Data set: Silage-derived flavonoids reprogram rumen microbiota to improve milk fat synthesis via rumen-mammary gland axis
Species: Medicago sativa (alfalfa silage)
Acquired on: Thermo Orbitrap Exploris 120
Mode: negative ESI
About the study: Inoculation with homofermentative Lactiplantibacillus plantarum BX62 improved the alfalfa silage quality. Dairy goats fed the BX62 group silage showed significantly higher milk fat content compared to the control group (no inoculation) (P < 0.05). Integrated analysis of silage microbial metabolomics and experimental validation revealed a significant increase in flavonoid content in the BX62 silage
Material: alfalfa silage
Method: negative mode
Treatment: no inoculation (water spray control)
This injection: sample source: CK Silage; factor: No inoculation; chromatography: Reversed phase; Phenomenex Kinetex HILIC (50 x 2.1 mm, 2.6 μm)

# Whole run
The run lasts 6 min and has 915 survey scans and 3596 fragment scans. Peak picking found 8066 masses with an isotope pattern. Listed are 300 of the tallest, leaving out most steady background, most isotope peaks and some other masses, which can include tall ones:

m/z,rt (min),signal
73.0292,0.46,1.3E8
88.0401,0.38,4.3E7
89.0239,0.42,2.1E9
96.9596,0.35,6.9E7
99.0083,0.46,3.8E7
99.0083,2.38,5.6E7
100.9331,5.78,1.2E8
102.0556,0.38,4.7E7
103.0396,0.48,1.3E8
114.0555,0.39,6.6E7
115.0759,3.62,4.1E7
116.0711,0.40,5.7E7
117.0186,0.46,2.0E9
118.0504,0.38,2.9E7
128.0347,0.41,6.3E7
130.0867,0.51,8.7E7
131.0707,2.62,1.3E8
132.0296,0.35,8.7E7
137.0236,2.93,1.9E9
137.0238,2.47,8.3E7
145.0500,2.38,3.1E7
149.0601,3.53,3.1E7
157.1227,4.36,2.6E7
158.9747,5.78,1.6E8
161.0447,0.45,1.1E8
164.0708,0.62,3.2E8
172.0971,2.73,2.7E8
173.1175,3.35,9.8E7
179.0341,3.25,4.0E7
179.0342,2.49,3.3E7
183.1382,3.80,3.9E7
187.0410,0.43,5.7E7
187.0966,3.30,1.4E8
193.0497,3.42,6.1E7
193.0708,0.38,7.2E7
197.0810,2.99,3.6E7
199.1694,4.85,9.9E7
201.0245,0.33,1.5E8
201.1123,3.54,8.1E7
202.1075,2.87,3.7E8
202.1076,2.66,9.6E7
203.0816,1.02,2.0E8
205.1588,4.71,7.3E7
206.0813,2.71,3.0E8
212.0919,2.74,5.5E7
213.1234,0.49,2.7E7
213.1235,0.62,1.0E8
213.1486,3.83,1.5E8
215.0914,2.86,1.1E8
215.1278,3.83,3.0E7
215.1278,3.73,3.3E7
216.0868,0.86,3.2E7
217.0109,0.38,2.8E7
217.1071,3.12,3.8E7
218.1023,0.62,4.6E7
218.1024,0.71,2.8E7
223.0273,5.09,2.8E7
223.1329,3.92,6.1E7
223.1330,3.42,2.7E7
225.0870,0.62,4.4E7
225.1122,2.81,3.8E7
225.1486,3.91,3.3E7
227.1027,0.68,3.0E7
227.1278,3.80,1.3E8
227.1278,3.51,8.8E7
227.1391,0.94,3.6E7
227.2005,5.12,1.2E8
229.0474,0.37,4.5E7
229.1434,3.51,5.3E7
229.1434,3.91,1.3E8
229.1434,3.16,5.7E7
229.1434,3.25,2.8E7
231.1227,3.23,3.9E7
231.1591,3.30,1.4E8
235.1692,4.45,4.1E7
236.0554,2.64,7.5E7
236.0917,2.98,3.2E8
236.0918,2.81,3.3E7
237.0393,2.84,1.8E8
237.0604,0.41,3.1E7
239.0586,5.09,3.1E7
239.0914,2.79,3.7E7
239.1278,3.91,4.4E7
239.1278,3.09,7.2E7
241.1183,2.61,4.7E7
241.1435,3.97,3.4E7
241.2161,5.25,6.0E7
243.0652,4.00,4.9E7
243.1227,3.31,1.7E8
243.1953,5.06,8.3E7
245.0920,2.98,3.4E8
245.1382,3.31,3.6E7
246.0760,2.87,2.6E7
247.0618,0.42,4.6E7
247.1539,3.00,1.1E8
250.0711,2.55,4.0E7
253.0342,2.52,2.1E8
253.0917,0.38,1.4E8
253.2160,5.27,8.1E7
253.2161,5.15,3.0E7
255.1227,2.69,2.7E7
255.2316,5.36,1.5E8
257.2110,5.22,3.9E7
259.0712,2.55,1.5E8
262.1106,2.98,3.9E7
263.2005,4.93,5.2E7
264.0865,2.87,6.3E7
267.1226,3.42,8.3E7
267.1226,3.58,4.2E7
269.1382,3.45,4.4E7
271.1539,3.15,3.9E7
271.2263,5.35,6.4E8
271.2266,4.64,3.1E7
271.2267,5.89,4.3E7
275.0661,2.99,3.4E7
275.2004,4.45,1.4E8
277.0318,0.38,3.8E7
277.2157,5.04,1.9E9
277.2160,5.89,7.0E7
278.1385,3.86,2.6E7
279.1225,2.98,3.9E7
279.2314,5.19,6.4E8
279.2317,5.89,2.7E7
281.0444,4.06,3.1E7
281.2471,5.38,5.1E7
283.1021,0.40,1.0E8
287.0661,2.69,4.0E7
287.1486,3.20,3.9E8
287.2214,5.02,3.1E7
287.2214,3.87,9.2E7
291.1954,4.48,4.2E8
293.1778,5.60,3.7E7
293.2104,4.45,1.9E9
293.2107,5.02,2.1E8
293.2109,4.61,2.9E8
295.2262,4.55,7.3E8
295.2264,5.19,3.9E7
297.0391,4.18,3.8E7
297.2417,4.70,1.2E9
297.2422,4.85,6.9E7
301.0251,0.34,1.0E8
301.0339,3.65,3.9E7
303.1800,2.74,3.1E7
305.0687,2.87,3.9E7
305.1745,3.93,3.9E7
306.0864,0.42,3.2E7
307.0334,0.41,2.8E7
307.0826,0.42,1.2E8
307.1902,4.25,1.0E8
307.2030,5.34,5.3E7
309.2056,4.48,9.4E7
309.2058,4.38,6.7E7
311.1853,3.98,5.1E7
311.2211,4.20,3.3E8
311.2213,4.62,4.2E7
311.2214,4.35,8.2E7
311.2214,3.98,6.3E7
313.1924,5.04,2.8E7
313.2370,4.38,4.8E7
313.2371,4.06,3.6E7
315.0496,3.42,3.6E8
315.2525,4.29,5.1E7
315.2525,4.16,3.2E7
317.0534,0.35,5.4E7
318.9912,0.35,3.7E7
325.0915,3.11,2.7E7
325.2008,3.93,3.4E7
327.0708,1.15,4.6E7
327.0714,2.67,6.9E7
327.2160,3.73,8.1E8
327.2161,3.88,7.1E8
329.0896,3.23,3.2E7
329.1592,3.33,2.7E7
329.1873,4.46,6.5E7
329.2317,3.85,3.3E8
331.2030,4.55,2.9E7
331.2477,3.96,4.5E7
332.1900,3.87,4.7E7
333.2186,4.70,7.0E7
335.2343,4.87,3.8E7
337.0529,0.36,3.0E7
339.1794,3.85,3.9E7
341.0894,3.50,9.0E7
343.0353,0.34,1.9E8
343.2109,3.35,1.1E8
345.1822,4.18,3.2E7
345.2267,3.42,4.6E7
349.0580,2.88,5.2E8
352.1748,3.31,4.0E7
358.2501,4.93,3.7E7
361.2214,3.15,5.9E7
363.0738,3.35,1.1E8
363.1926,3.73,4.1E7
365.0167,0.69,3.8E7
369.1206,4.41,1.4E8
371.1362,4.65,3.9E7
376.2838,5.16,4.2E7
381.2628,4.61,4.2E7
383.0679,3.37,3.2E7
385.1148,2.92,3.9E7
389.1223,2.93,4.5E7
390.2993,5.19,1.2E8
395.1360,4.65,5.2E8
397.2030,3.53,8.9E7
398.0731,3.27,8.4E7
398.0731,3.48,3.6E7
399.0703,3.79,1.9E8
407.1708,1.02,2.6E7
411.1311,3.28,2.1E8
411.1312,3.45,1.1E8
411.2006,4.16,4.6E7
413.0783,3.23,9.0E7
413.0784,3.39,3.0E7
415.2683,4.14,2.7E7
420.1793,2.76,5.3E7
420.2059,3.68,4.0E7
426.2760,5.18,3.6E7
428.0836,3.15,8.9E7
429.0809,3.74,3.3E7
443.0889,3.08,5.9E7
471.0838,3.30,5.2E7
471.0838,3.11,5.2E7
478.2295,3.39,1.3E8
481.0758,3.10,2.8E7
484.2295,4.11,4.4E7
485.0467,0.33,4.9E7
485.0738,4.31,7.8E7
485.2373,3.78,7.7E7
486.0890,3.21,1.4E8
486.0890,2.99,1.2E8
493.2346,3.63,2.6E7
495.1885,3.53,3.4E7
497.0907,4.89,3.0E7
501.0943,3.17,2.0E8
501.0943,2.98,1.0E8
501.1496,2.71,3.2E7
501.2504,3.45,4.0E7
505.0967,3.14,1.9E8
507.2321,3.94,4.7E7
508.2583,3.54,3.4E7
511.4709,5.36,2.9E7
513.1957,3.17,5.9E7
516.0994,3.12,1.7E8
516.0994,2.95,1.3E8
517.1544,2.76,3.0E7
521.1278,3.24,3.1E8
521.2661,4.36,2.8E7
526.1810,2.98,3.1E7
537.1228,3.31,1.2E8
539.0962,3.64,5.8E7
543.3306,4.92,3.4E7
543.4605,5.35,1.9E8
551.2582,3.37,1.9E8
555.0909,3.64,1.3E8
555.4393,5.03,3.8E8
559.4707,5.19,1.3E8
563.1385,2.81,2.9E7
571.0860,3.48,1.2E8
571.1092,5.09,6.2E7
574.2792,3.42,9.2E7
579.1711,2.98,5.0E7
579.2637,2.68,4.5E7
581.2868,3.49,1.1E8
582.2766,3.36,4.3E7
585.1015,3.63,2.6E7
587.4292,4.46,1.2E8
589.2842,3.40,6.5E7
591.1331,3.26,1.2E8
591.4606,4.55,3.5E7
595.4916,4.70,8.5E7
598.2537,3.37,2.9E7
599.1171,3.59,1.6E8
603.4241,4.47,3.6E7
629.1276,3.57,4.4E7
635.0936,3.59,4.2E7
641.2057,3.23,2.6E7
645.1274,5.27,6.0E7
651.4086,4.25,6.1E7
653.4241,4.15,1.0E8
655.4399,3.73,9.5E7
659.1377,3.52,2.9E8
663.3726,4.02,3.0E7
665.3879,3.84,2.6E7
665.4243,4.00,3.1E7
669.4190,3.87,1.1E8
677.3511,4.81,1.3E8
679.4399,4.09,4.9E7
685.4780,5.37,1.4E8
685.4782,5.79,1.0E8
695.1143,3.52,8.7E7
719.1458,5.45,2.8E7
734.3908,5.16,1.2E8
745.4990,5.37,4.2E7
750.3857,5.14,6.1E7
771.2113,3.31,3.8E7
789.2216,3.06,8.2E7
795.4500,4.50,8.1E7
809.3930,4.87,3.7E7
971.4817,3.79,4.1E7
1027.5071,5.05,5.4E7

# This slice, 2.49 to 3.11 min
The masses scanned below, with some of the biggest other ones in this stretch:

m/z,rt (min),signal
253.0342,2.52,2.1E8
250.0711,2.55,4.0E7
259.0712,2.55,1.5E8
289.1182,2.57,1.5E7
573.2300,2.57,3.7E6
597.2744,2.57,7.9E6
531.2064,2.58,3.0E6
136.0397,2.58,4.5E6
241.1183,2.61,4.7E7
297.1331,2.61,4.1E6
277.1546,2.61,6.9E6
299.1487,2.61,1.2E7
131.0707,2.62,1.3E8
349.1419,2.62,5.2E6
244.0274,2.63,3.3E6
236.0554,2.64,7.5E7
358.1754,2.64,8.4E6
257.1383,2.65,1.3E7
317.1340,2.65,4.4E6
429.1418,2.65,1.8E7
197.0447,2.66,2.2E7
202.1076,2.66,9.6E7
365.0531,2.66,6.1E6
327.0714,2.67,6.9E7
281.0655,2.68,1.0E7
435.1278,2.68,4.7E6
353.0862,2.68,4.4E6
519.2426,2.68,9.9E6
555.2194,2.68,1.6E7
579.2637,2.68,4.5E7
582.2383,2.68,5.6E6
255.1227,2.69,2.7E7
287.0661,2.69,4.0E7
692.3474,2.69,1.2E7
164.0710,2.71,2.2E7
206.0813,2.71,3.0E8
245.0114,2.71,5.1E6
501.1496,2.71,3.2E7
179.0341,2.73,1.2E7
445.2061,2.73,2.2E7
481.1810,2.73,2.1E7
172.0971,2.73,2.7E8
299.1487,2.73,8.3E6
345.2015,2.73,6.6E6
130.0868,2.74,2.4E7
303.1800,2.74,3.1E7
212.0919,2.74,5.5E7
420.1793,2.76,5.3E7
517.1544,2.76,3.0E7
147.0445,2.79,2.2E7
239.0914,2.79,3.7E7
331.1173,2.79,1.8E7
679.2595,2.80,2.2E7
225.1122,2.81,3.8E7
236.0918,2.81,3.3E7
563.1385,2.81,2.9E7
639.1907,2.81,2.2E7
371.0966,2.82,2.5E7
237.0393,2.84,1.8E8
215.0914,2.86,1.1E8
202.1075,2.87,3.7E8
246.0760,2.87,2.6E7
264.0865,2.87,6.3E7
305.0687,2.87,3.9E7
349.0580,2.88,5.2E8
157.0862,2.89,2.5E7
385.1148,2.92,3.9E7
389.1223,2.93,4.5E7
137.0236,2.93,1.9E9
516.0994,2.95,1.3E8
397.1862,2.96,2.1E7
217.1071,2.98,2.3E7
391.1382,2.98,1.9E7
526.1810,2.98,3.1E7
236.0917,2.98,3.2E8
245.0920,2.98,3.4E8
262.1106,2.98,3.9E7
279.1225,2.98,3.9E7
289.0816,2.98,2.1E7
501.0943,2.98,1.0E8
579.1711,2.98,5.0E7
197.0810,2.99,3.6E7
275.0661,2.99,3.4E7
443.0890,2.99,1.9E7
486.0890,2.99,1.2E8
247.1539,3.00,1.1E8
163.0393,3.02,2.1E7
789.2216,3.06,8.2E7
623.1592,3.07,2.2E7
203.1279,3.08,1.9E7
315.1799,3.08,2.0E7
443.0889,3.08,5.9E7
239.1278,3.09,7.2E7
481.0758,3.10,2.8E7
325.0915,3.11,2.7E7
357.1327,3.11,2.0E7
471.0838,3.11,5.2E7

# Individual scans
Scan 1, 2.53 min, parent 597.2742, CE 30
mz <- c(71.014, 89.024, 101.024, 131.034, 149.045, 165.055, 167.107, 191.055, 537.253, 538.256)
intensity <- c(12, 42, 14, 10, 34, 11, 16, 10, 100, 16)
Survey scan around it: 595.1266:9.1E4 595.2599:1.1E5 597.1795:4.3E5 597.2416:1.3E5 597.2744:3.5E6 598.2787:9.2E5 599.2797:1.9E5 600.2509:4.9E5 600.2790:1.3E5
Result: Likely formula C24H42O13 ([M+CH3COO]-, ion C26H45O15-).
Assigned peaks: 71.014 C3H3O2- | 89.024 C3H5O3- | 101.024 C4H5O3- | 131.034 C5H7O4- | 149.045 C5H9O5- | 165.055 C9H9O3- | 167.107 C10H15O2- | 191.055 C7H11O6- | 537.253 C24H41O13- (C2H4O2 lost)

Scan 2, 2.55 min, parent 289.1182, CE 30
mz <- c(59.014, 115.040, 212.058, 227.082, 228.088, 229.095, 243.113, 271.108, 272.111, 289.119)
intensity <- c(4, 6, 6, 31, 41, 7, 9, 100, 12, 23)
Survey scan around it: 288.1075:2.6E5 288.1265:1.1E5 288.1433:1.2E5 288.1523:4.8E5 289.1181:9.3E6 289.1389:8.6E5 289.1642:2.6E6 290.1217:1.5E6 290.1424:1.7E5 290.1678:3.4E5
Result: Composition C15H17N2O4-; not identified further.
Assigned peaks: 115.040 C5H7O3- | 227.082 C13H11N2O2- (C2H6O2 lost) | 243.113 C14H15N2O2- (CH2O2 lost) | 271.108 C15H15N2O3- (H2O lost) | 289.119 precursor

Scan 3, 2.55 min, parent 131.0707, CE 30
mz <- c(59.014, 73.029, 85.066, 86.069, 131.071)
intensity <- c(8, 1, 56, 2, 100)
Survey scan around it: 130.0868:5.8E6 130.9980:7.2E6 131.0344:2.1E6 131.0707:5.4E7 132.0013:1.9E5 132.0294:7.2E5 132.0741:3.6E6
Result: Composition C6H11O3-; not identified further.
Assigned peaks: 59.014 C2H3O2- (C4H8O lost) | 85.066 C5H9O- (CH2O2 lost) | 131.071 precursor

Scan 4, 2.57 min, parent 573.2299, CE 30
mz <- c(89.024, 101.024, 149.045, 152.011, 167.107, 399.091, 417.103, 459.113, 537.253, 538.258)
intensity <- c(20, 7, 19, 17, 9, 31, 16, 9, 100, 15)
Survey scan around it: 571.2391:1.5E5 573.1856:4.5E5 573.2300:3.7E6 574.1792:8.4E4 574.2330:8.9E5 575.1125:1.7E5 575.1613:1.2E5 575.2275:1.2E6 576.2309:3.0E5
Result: Appears at about the same time as scan 1, and together they fit one molecule, C24H42O13, as [M+CH3COO]- there and [M+Cl]- here. The ion is then C24H42ClO13-.
Assigned peaks: 89.024 C3H5O3- | 101.024 C4H5O3- | 149.045 C5H9O5- | 152.011 C7H4O4-• | 167.107 C10H15O2- | 537.253 C24H41O13- (HCl lost)

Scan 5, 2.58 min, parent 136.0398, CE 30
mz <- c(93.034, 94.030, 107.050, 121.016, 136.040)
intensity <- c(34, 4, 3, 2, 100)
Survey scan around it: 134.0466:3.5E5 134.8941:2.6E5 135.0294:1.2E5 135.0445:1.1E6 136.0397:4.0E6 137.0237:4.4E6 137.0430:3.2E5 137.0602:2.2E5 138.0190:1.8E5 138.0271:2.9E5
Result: Likely formula C7H7NO2 ([M-H]-, ion C7H6NO2-).
Candidates for C7H7NO2 [M-H]-, with the chance of each: 15% 5-acetyl-1H-pyridin-2-one, CC(=O)c1ccc(=O)[nH]c1 | 85% none of these
Assigned peaks: 93.034 C6H5O- (HNCO lost) | 94.030 C5H4NO- (C2H2O lost) | 136.040 precursor

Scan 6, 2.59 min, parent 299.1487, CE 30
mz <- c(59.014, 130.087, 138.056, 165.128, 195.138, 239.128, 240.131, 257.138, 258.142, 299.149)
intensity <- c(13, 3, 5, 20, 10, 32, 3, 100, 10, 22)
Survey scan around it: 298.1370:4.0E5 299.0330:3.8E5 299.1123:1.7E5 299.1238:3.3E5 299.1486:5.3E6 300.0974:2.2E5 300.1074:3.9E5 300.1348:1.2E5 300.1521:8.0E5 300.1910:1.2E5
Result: Composition C15H23O6-; not identified further.
Assigned peaks: 59.014 C2H3O2- | 165.128 C11H17O- | 195.138 C12H19O2- | 239.128 C13H19O4- (C2H4O2 lost) | 257.138 C13H21O5- (C2H2O lost) | 299.149 precursor

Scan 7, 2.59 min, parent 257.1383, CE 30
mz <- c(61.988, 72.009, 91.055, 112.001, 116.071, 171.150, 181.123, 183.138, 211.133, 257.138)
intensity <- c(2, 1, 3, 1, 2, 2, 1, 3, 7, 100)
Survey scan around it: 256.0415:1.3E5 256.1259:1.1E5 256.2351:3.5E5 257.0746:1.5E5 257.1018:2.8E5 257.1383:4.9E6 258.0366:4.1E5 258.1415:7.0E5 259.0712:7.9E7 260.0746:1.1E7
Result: Composition C13H21O5-; not identified further.
Assigned peaks: 91.055 C7H7- | 181.123 C11H17O2- (C2H4O3 lost) | 183.138 C11H19O2- (C2H2O3 lost) | 211.133 C12H19O3- (CH2O2 lost) | 257.138 precursor

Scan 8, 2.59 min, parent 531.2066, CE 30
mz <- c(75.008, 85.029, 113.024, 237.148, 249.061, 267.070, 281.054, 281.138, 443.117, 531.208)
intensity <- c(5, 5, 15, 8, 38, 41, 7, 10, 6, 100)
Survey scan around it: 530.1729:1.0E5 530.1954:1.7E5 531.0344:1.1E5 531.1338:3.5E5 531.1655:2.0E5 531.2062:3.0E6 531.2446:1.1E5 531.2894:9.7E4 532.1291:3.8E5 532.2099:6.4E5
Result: Composition C24H35O13-; not identified further.
Assigned peaks: 75.008 C2H3O3- | 85.029 C4H5O2- | 113.024 C5H5O3- | 237.148 C14H21O3- | 249.061 C9H13O8- | 267.070 C9H15O9- | 281.138 C15H21O5- | 443.117 C19H23O12- (C5H12O lost) | 531.208 precursor

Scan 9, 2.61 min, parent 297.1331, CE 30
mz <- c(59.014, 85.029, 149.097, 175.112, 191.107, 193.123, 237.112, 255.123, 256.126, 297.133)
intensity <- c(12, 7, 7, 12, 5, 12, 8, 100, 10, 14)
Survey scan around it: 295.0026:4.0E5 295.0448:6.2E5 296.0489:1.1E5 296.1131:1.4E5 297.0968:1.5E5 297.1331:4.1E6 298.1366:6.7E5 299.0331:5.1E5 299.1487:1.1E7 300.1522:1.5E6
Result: Likely formula C15H22O6 ([M-H]-, ion C15H21O6-).
Assigned peaks: 59.014 C2H3O2- | 85.029 C4H5O2- | 149.097 C10H13O- | 175.112 C12H15O- | 191.107 C12H15O2- | 193.123 C12H17O2- | 237.112 C13H17O4- (C2H4O2 lost) | 255.123 C13H19O5- (C2H2O lost) | 297.133 precursor

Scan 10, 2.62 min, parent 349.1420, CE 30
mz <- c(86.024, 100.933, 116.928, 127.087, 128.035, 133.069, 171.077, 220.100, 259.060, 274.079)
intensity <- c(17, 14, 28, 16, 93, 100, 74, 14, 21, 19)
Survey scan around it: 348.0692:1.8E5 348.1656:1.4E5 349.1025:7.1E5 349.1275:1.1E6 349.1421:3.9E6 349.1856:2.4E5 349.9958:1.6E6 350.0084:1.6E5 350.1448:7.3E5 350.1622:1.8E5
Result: Likely formula C14H26N2O6S ([M-H]-, ion C14H25N2O6S-).
Assigned peaks: 86.024 C3H4NO2- | 127.087 C6H11N2O- | 128.035 C5H6NO3- | 133.069 C6H13OS- | 171.077 C7H11N2O3- | 220.100 C9H18NO3S-

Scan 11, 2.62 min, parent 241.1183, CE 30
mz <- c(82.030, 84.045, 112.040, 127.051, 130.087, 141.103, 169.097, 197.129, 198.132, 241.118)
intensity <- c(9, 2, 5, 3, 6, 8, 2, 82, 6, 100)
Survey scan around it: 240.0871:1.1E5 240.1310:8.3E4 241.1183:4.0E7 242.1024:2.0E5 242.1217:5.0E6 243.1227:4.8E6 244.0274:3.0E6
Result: Composition C11H17N2O4-; not identified further.
Assigned peaks: 82.030 C4H4NO- | 112.040 C5H6NO2- | 130.087 C6H12NO2- | 141.103 C7H13N2O- | 197.129 C10H17N2O2- (CO2 lost) | 241.118 precursor

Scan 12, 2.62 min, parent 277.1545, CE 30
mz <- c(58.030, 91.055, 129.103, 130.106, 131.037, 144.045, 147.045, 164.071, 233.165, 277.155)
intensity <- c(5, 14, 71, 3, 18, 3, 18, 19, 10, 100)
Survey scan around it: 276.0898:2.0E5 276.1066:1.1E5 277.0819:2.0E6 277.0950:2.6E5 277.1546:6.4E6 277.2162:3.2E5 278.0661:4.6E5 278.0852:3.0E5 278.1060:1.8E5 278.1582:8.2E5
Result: Composition C15H21N2O3-; not identified further. Likely class: Carboxylic acids and derivatives.
Assigned peaks: 58.030 C2H4NO- | 91.055 C7H7- | 129.103 C6H13N2O- | 131.037 C8H5NO-• | 144.045 C9H6NO- | 147.045 C9H7O2- | 164.071 C9H10NO2- | 233.165 C14H21N2O- (CO2 lost) | 277.155 precursor

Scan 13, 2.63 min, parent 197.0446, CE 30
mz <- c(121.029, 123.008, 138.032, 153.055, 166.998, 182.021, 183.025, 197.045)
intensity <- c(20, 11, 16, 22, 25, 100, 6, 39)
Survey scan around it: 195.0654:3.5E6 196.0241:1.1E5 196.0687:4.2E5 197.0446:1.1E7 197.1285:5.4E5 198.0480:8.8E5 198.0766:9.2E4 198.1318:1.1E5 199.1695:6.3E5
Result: [M-H]- of Syringic acid (C9H10O5); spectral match. COc1cc(C(=O)O)cc(OC)c1O.
Assigned peaks: 121.029 C7H5O2- (C2H4O3 lost) | 138.032 C7H6O3-• | 153.055 C8H9O3- (CO2 lost) | 182.021 C8H6O5-• | 197.045 precursor

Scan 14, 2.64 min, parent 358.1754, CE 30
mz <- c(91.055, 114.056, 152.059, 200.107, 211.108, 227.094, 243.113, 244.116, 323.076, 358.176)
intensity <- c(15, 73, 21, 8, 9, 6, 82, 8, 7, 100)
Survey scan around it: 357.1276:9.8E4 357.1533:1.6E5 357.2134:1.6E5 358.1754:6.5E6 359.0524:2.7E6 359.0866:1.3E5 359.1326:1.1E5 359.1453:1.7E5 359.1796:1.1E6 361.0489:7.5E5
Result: Composition C19H24N3O4-; not identified further. Likely class: Polypeptides.
Assigned peaks: 91.055 C7H7- | 114.056 C5H8NO2- | 152.059 C7H8N2O2-• | 200.107 C13H14NO- | 211.108 C10H15N2O3- | 243.113 C14H15N2O2- | 358.176 precursor

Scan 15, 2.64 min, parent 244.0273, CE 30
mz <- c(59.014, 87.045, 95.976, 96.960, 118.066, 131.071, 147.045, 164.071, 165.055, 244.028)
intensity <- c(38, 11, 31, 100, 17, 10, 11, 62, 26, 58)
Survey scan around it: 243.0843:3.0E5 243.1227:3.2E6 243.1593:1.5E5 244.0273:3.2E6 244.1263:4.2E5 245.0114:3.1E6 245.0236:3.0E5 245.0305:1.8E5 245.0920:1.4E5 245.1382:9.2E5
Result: Likely formula C9H11NO5S ([M-H]-, ion C9H10NO5S-).
Candidates for C9H11NO5S [M-H]-, with the chance of each: 16% 3-phenyl-2-(sulfoamino)propanoic acid, O=C(O)C(Cc1ccccc1)NS(=O)(=O)O (in silico) | 84% none of these
Assigned peaks: 59.014 C2H3O2- | 87.045 C4H7O2- | 96.960 HO4S- | 118.066 C8H8N- | 147.045 C9H7O2- (H3NO3S lost) | 164.071 C9H10NO2- (SO3 lost) | 165.055 C9H9O3- (HNO2S lost) | 244.028 precursor

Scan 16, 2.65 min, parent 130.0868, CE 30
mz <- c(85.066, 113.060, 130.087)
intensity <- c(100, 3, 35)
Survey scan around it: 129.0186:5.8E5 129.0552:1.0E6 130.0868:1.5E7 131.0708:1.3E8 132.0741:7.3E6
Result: Composition C6H12NO2-; not identified further.
Assigned peaks: 85.066 C5H9O- (CH3NO lost) | 130.087 precursor

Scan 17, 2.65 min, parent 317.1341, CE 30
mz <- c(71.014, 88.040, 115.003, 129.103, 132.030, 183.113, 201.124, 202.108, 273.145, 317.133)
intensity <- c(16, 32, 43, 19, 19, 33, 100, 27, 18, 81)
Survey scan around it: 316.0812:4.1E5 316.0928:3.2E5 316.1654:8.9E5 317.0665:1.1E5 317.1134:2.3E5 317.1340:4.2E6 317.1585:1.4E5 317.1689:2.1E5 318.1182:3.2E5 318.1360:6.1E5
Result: Composition C13H21N2O7-; not identified further.
Assigned peaks: 71.014 C3H3O2- | 88.040 C3H6NO2- | 115.003 C4H3O4- | 129.103 C6H13N2O- | 132.030 C4H6NO4- | 183.113 C9H15N2O2- | 201.124 C9H17N2O3- | 202.108 C9H16NO4- | 273.145 C12H21N2O5- (CO2 lost) | 317.133 precursor

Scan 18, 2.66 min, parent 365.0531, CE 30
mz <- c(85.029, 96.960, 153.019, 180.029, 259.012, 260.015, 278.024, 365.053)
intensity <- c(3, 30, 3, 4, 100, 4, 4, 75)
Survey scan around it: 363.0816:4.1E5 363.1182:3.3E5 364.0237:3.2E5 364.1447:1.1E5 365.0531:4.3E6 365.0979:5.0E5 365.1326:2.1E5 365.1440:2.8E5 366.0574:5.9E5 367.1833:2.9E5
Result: Likely formula C13H18O10S ([M-H]-, ion C13H17O10S-).
Assigned peaks: 96.960 HO4S- | 259.012 C6H11O9S- | 365.053 precursor

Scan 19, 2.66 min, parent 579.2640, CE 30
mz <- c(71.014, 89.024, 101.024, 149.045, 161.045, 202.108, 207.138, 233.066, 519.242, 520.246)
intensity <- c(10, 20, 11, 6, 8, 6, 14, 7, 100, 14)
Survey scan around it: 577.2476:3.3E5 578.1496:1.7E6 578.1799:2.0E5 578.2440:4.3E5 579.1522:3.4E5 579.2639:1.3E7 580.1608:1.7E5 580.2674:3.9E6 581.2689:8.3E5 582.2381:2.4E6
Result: Likely formula C24H40O12 ([M+CH3COO]-, ion C26H43O14-).
Assigned peaks: 71.014 C3H3O2- | 89.024 C3H5O3- | 101.024 C4H5O3- | 149.045 C5H9O5- | 161.045 C6H9O5- | 207.138 C13H19O2- | 233.066 C9H13O7- | 519.242 C24H39O12- (C2H4O2 lost)

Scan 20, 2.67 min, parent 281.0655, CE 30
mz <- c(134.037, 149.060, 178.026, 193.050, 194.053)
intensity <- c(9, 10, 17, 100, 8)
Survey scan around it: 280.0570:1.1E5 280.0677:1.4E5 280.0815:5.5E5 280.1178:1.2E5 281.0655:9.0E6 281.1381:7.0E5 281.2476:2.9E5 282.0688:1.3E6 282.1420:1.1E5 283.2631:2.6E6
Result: Likely formula C13H14O7 ([M-H]-, ion C13H13O7-).
Assigned peaks: 149.060 C9H9O2- | 178.026 C9H6O4-• | 193.050 C10H9O4- (C3H4O3 lost)

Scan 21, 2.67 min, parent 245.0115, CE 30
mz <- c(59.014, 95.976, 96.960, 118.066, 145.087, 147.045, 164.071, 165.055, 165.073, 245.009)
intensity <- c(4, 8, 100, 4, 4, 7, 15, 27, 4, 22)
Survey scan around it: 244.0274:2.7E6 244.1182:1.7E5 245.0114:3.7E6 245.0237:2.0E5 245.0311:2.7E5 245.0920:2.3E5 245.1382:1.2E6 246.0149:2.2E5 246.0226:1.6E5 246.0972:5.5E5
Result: Likely formula C9H10O6S ([M-H]-, ion C9H9O6S-).
Assigned peaks: 59.014 C2H3O2- | 96.960 HO4S- | 147.045 C9H7O2- (H2O4S lost) | 165.055 C9H9O3- (SO3 lost) | 245.009 precursor

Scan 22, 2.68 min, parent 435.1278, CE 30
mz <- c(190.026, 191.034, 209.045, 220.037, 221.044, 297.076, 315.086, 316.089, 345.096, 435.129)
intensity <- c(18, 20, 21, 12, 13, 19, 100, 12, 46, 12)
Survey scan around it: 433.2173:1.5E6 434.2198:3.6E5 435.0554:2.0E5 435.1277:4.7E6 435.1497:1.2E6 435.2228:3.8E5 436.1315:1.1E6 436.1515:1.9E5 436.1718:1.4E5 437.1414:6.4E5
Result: [M-H]- of Coatlin A (C21H24O10); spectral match. O=C(c1ccc(O)c(C2OC(CO)C(O)C(O)C2O)c1O)C(O)Cc1ccc(O)cc1 Alternative with the same formula: O=C(Cc1ccc(O)cc1)C(O)c1ccc(O)c(C2OC(CO)C(O)C(O)C2O)c1O.
Assigned peaks: 190.026 C10H6O4-• | 191.034 C10H7O4- | 209.045 C10H9O5- | 220.037 C11H8O5-• | 221.044 C11H9O5- | 297.076 C17H13O5- | 315.086 C17H15O6- | 345.096 C18H17O7- (C3H6O3 lost) | 435.129 precursor

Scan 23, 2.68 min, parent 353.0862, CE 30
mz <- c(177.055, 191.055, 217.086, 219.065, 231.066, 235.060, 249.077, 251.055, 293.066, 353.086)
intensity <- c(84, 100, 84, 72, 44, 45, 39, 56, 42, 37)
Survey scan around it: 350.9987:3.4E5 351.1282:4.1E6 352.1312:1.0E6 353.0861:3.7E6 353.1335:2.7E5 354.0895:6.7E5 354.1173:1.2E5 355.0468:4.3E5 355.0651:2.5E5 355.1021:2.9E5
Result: Composition C16H17O9-; not identified further.
Assigned peaks: 177.055 C10H9O3- | 191.055 C7H11O6- | 217.086 C13H13O3- | 219.065 C12H11O4- | 231.066 C13H11O4- | 235.060 C12H11O5- | 251.055 C12H11O6- | 293.066 C14H13O7- (C2H4O2 lost) | 353.086 precursor

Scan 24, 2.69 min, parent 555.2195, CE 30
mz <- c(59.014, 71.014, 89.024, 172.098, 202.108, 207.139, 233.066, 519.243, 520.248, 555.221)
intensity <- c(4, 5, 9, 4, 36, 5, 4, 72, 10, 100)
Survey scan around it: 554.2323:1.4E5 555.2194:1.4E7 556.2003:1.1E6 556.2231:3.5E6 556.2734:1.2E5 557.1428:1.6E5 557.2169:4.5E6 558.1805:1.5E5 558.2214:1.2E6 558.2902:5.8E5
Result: Elutes with scan 19, and together they fit one molecule, C24H40O12, as [M+CH3COO]- there and [M+Cl]- here. So this ion is probably C24H40ClO12-.
Assigned peaks: 59.014 C2H3O2- | 71.014 C3H3O2- | 89.024 C3H5O3- | 207.139 C13H19O2- | 233.066 C9H13O7- | 519.243 C24H39O12- (HCl lost) | 555.221 precursor

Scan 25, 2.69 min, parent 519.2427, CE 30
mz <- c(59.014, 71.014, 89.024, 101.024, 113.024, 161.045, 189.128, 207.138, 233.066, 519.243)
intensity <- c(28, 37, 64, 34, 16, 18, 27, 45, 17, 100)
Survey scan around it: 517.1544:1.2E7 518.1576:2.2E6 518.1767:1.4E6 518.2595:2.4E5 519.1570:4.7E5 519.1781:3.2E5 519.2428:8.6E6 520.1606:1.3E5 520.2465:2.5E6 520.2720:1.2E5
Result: Elutes with scan 19, and the two masses fit one molecule, C24H40O12, as [M+CH3COO]- there and [M-H]- here. The ion is then C24H39O12-.
Assigned peaks: 59.014 C2H3O2- | 71.014 C3H3O2- | 89.024 C3H5O3- | 101.024 C4H5O3- | 113.024 C5H5O3- | 161.045 C6H9O5- | 189.128 C13H17O- | 207.138 C13H19O2- | 233.066 C9H13O7- | 519.243 precursor

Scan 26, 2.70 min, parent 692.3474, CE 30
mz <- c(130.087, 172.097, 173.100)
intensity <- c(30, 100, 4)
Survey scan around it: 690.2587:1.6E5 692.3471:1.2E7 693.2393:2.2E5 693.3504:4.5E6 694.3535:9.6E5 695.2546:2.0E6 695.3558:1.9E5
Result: Ranked ion formulas (unconfirmed): C32H54NO15-, score 0.70; C43H51NO5P-, score 0.10. Under C32H54NO15-: assigned product ions: 172.097 C8H14NO3-, 130.087 C6H12NO2-.

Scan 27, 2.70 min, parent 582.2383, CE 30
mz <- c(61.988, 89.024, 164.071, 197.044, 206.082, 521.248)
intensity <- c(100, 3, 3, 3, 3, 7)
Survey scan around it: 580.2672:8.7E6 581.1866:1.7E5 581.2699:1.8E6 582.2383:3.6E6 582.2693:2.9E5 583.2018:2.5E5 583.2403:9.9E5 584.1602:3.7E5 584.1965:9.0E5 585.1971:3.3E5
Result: Elutes with scan 19, and the two masses fit one molecule, C24H40O12, as [M+CH3COO]- there and [M+NO3]- here. Going by this scan only: Ranked ion formulas (unconfirmed): C25H44NO10S2-, score 0.09.

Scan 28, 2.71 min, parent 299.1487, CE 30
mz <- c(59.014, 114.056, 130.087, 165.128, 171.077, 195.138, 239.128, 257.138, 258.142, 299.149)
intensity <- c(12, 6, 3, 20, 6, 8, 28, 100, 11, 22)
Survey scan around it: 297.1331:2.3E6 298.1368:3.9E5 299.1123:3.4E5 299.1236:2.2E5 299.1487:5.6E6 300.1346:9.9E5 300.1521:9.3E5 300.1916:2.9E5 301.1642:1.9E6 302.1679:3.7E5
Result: Composition C15H23O6-; not identified further.
Assigned peaks: 59.014 C2H3O2- | 165.128 C11H17O- | 195.138 C12H19O2- | 239.128 C13H19O4- (C2H4O2 lost) | 257.138 C13H21O5- (C2H2O lost) | 299.149 precursor

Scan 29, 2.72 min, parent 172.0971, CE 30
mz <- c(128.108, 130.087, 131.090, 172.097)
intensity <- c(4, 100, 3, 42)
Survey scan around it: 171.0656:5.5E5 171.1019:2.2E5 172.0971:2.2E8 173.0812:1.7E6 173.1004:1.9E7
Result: Tentatively N-acetyl-l-leucine, CC(=O)NC(CC(C)C)C(=O)O or a related isomer (C8H15NO3, [M-H]-).
Assigned peaks: 130.087 C6H12NO2- (C2H2O lost) | 172.097 precursor

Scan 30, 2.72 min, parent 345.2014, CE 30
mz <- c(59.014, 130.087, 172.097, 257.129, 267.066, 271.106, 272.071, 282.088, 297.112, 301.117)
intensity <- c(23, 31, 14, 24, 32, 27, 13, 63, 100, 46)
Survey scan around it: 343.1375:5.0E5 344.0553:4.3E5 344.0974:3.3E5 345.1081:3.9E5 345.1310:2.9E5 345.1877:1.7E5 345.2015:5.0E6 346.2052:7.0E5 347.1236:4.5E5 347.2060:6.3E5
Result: Elutes with scan 29, and together they fit one molecule, C8H15NO3, as [M-H]- there and [2M-H]- here. Without that clue: Small ions: 172.097 C8H14NO3-, 130.087 C6H12NO2-, 59.014 C2H3O2-.

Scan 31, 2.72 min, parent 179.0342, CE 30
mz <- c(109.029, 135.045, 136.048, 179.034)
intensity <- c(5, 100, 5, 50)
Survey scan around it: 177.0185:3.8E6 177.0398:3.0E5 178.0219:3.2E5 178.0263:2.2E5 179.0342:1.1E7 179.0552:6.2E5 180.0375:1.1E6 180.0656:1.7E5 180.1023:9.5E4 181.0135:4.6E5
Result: Composition C9H7O4-; not identified further. May be an in-source fragment.
Assigned peaks: 109.029 C6H5O2- (C3H2O2 lost) | 135.045 C8H7O2- (CO2 lost) | 179.034 precursor

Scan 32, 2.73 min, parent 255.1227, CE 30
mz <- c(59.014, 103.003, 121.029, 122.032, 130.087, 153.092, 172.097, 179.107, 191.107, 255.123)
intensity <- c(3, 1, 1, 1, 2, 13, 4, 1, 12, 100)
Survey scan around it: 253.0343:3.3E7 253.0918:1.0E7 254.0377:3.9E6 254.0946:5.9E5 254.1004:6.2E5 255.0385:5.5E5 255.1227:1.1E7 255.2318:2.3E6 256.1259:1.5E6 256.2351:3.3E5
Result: Composition C13H19O5-; not identified further.
Assigned peaks: 59.014 C2H3O2- | 103.003 C3H3O4- | 121.029 C7H5O2- | 153.092 C9H13O2- | 179.107 C11H15O2- (C2H4O3 lost) | 191.107 C12H15O2- (CH2O2 + H2O lost) | 255.123 precursor

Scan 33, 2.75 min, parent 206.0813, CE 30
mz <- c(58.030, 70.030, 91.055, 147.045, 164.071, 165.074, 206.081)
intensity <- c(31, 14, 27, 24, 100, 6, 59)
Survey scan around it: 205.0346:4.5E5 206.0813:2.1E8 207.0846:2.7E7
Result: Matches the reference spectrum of N-acetylphenylalanine. Formula C11H13NO3, ion [M-H]-, structure CC(=O)NC(Cc1ccccc1)C(=O)O.
Assigned peaks: 58.030 C2H4NO- | 70.030 C3H4NO- | 91.055 C7H7- | 147.045 C9H7O2- (C2H5NO lost) | 164.071 C9H10NO2- (C2H2O lost) | 206.081 precursor

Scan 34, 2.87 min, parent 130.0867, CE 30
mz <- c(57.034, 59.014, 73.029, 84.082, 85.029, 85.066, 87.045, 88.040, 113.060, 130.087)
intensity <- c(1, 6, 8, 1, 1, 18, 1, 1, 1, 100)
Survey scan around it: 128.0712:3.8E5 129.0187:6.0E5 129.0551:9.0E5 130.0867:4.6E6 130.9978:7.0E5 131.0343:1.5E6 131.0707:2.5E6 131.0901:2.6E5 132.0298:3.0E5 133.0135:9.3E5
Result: Comes out with scan 29, whose fragments include this mass, so it may be a piece formed before the scan. Going by this scan only: Composition C6H12NO2-; not identified further.
Assigned peaks: 59.014 C2H3O2- (C4H9N lost) | 73.029 C3H5O2- (C3H7N lost) | 85.029 C4H5O2- (C2H7N lost) | 85.066 C5H9O- (CH3NO lost) | 87.045 C4H7O2- (C2H5N lost) | 88.040 C3H6NO2- (C3H6 lost) | 130.087 precursor

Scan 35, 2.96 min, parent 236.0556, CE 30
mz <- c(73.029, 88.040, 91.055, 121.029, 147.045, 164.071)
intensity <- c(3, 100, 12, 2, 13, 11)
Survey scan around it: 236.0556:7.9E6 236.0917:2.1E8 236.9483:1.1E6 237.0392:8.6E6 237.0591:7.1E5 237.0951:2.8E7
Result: Likely formula C11H11NO5 ([M-H]-, ion C11H10NO5-).
Assigned peaks: 88.040 C3H6NO2- | 91.055 C7H7- | 147.045 C9H7O2- (C2H3NO3 lost) | 164.071 C9H10NO2- (C2O3 lost)

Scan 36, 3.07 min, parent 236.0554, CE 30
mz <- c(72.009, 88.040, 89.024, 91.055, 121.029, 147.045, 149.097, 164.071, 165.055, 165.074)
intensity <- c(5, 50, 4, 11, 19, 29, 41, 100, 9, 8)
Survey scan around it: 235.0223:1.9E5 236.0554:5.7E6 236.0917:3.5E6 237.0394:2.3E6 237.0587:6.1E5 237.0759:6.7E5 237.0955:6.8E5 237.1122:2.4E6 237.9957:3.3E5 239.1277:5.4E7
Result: [M-H]- of C11H11NO5, probably N-(carboxycarbonyl)-phenylalanine, O=C(O)C(=O)NC(Cc1ccccc1)C(=O)O. Likely class: Carboxylic acids and derivatives.
Candidates for C11H11NO5 [M-H]-, with the chance of each: 74% N-(carboxycarbonyl)-phenylalanine, O=C(O)C(=O)NC(Cc1ccccc1)C(=O)O | 26% none of these
Assigned peaks: 72.009 C2H2NO2- | 88.040 C3H6NO2- | 89.024 C3H5O3- | 91.055 C7H7- | 121.029 C7H5O2- | 147.045 C9H7O2- (C2H3NO3 lost) | 164.071 C9H10NO2- (C2O3 lost) | 165.055 C9H9O3- (C2HNO2 lost)

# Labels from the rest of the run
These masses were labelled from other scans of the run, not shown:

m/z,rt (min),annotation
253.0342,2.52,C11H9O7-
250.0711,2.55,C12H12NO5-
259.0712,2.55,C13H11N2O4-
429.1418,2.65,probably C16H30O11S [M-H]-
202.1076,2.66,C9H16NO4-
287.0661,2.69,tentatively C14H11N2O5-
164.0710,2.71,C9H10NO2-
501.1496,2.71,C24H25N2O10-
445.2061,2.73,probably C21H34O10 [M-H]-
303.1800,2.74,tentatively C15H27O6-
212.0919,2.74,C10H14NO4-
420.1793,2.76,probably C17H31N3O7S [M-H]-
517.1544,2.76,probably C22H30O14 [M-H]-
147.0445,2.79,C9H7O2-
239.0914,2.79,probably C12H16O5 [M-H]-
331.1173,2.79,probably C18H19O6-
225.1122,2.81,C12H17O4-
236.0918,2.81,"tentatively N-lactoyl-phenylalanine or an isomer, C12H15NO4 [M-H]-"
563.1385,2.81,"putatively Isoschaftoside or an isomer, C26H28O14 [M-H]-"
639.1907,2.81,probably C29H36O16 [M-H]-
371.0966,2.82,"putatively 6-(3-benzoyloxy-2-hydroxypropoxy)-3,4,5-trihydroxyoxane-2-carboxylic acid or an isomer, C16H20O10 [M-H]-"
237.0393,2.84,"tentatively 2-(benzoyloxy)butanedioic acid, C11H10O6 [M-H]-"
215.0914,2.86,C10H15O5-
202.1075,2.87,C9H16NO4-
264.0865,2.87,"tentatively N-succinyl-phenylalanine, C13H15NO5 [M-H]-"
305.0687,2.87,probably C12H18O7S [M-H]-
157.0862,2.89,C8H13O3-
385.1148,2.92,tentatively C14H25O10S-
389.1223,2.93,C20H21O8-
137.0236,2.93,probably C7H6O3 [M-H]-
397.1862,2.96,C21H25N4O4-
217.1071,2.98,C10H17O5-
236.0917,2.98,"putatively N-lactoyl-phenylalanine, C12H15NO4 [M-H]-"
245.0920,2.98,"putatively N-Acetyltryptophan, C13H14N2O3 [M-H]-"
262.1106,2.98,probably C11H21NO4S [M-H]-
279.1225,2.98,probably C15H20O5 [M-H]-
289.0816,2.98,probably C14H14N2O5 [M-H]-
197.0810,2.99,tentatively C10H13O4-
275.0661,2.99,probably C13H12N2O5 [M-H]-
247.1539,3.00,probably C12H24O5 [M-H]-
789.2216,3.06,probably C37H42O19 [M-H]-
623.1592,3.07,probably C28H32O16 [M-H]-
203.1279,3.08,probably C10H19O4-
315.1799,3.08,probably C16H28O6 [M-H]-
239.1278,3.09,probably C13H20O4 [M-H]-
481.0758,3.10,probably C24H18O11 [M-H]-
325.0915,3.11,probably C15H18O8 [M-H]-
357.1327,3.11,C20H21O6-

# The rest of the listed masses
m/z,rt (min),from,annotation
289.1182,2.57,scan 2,C15H17N2O4-
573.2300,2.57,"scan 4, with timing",probably [M+Cl]- of the molecule that gives 597.2744 (C24H42O13)
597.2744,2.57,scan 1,probably C24H42O13 [M+CH3COO]-
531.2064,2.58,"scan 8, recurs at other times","C24H35O13- (perhaps background, or a peak's tail)"
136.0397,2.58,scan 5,probably C7H7NO2 [M-H]-
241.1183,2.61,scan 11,C11H17N2O4-
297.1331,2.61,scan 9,probably C15H22O6 [M-H]-
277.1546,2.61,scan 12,C15H21N2O3-
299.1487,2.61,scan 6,C15H23O6-
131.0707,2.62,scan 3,C6H11O3-
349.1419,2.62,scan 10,probably C14H26N2O6S [M-H]-
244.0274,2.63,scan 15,probably C9H11NO5S [M-H]-
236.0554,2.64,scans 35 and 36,"likely N-(carboxycarbonyl)-phenylalanine, C11H11NO5 [M-H]-"
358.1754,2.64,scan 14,C19H24N3O4-
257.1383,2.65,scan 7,C13H21O5-
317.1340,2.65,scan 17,C13H21N2O7-
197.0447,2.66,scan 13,"putatively Syringic acid, C9H10O5 [M-H]-"
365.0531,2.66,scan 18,probably C13H18O10S [M-H]-
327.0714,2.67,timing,probably [M+HCOO]- of the molecule that gives 281.0655 (C13H14O7)
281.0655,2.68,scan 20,probably C13H14O7 [M-H]-
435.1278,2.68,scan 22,"putatively Coatlin A or an isomer, C21H24O10 [M-H]-"
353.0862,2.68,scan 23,C16H17O9-
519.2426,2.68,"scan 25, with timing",probably [M-H]- of the molecule that gives 579.2637 (C24H40O12)
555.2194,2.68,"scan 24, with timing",probably [M+Cl]- of the molecule that gives 579.2637 (C24H40O12)
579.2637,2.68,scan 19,probably C24H40O12 [M+CH3COO]-
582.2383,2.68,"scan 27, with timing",probably [M+NO3]- of the molecule that gives 579.2637 (C24H40O12)
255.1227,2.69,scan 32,C13H19O5-
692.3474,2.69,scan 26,unknown
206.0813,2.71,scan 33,"putatively N-acetylphenylalanine, C11H13NO3 [M-H]-"
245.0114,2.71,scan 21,probably C9H10O6S [M-H]-
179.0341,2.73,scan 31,C9H7O4-
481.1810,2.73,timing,probably [M+Cl]- of the molecule that gives 445.2061 (C21H34O10)
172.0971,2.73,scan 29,"tentatively N-acetyl-l-leucine or an isomer, C8H15NO3 [M-H]-"
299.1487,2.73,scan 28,C15H23O6-
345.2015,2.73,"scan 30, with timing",probably [2M-H]- of the molecule that gives 172.0971 (tentatively N-acetyl-l-leucine or an isomer)
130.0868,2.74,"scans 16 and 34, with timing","C6H12NO2-, probably an in-source fragment of the molecule that gives 172.0971 (tentatively N-acetyl-l-leucine or an isomer)"
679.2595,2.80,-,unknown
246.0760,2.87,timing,probably [M-H-H2O]- of the molecule that gives 264.0865 (tentatively N-succinyl-phenylalanine)
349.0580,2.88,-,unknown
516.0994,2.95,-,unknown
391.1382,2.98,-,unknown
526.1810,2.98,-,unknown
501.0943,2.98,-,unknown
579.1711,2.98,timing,probably [2M-H]- of the molecule that gives 289.0816 (C14H14N2O5)
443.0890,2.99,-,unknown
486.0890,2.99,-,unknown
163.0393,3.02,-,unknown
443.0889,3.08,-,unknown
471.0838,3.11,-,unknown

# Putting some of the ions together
- At 2.57 min, 2 masses probably come from one molecule, C24H42O13: 597.2744 [M+CH3COO]- and 573.2300 [M+Cl]-.
- At 2.68 min, 2 masses probably come from one molecule, C13H14O7: 281.0655 [M-H]- and 327.0714 [M+HCOO]-.
- At 2.68 min, 4 masses probably come from one molecule, C24H40O12: 579.2637 [M+CH3COO]-, 519.2426 [M-H]-, 555.2194 [M+Cl]- and 582.2383 [M+NO3]-.
- At 2.73 min, 2 masses probably come from one molecule, C21H34O10: 445.2061 [M-H]- and 481.1810 [M+Cl]-.
- At 2.73 min, 3 masses probably come from one molecule, tentatively N-acetyl-l-leucine or an isomer (C8H15NO3): 172.0971 [M-H]-, 345.2015 [2M-H]- and 130.0868 fragment.
- At 2.87 min, 2 masses probably come from one molecule, tentatively N-succinyl-phenylalanine (C13H15NO5): 264.0865 [M-H]- and 246.0760 [M-H-H2O]-.
- At 2.98 min, 2 masses probably come from one molecule, C14H14N2O5: 289.0816 [M-H]- and 579.1711 [2M-H]-.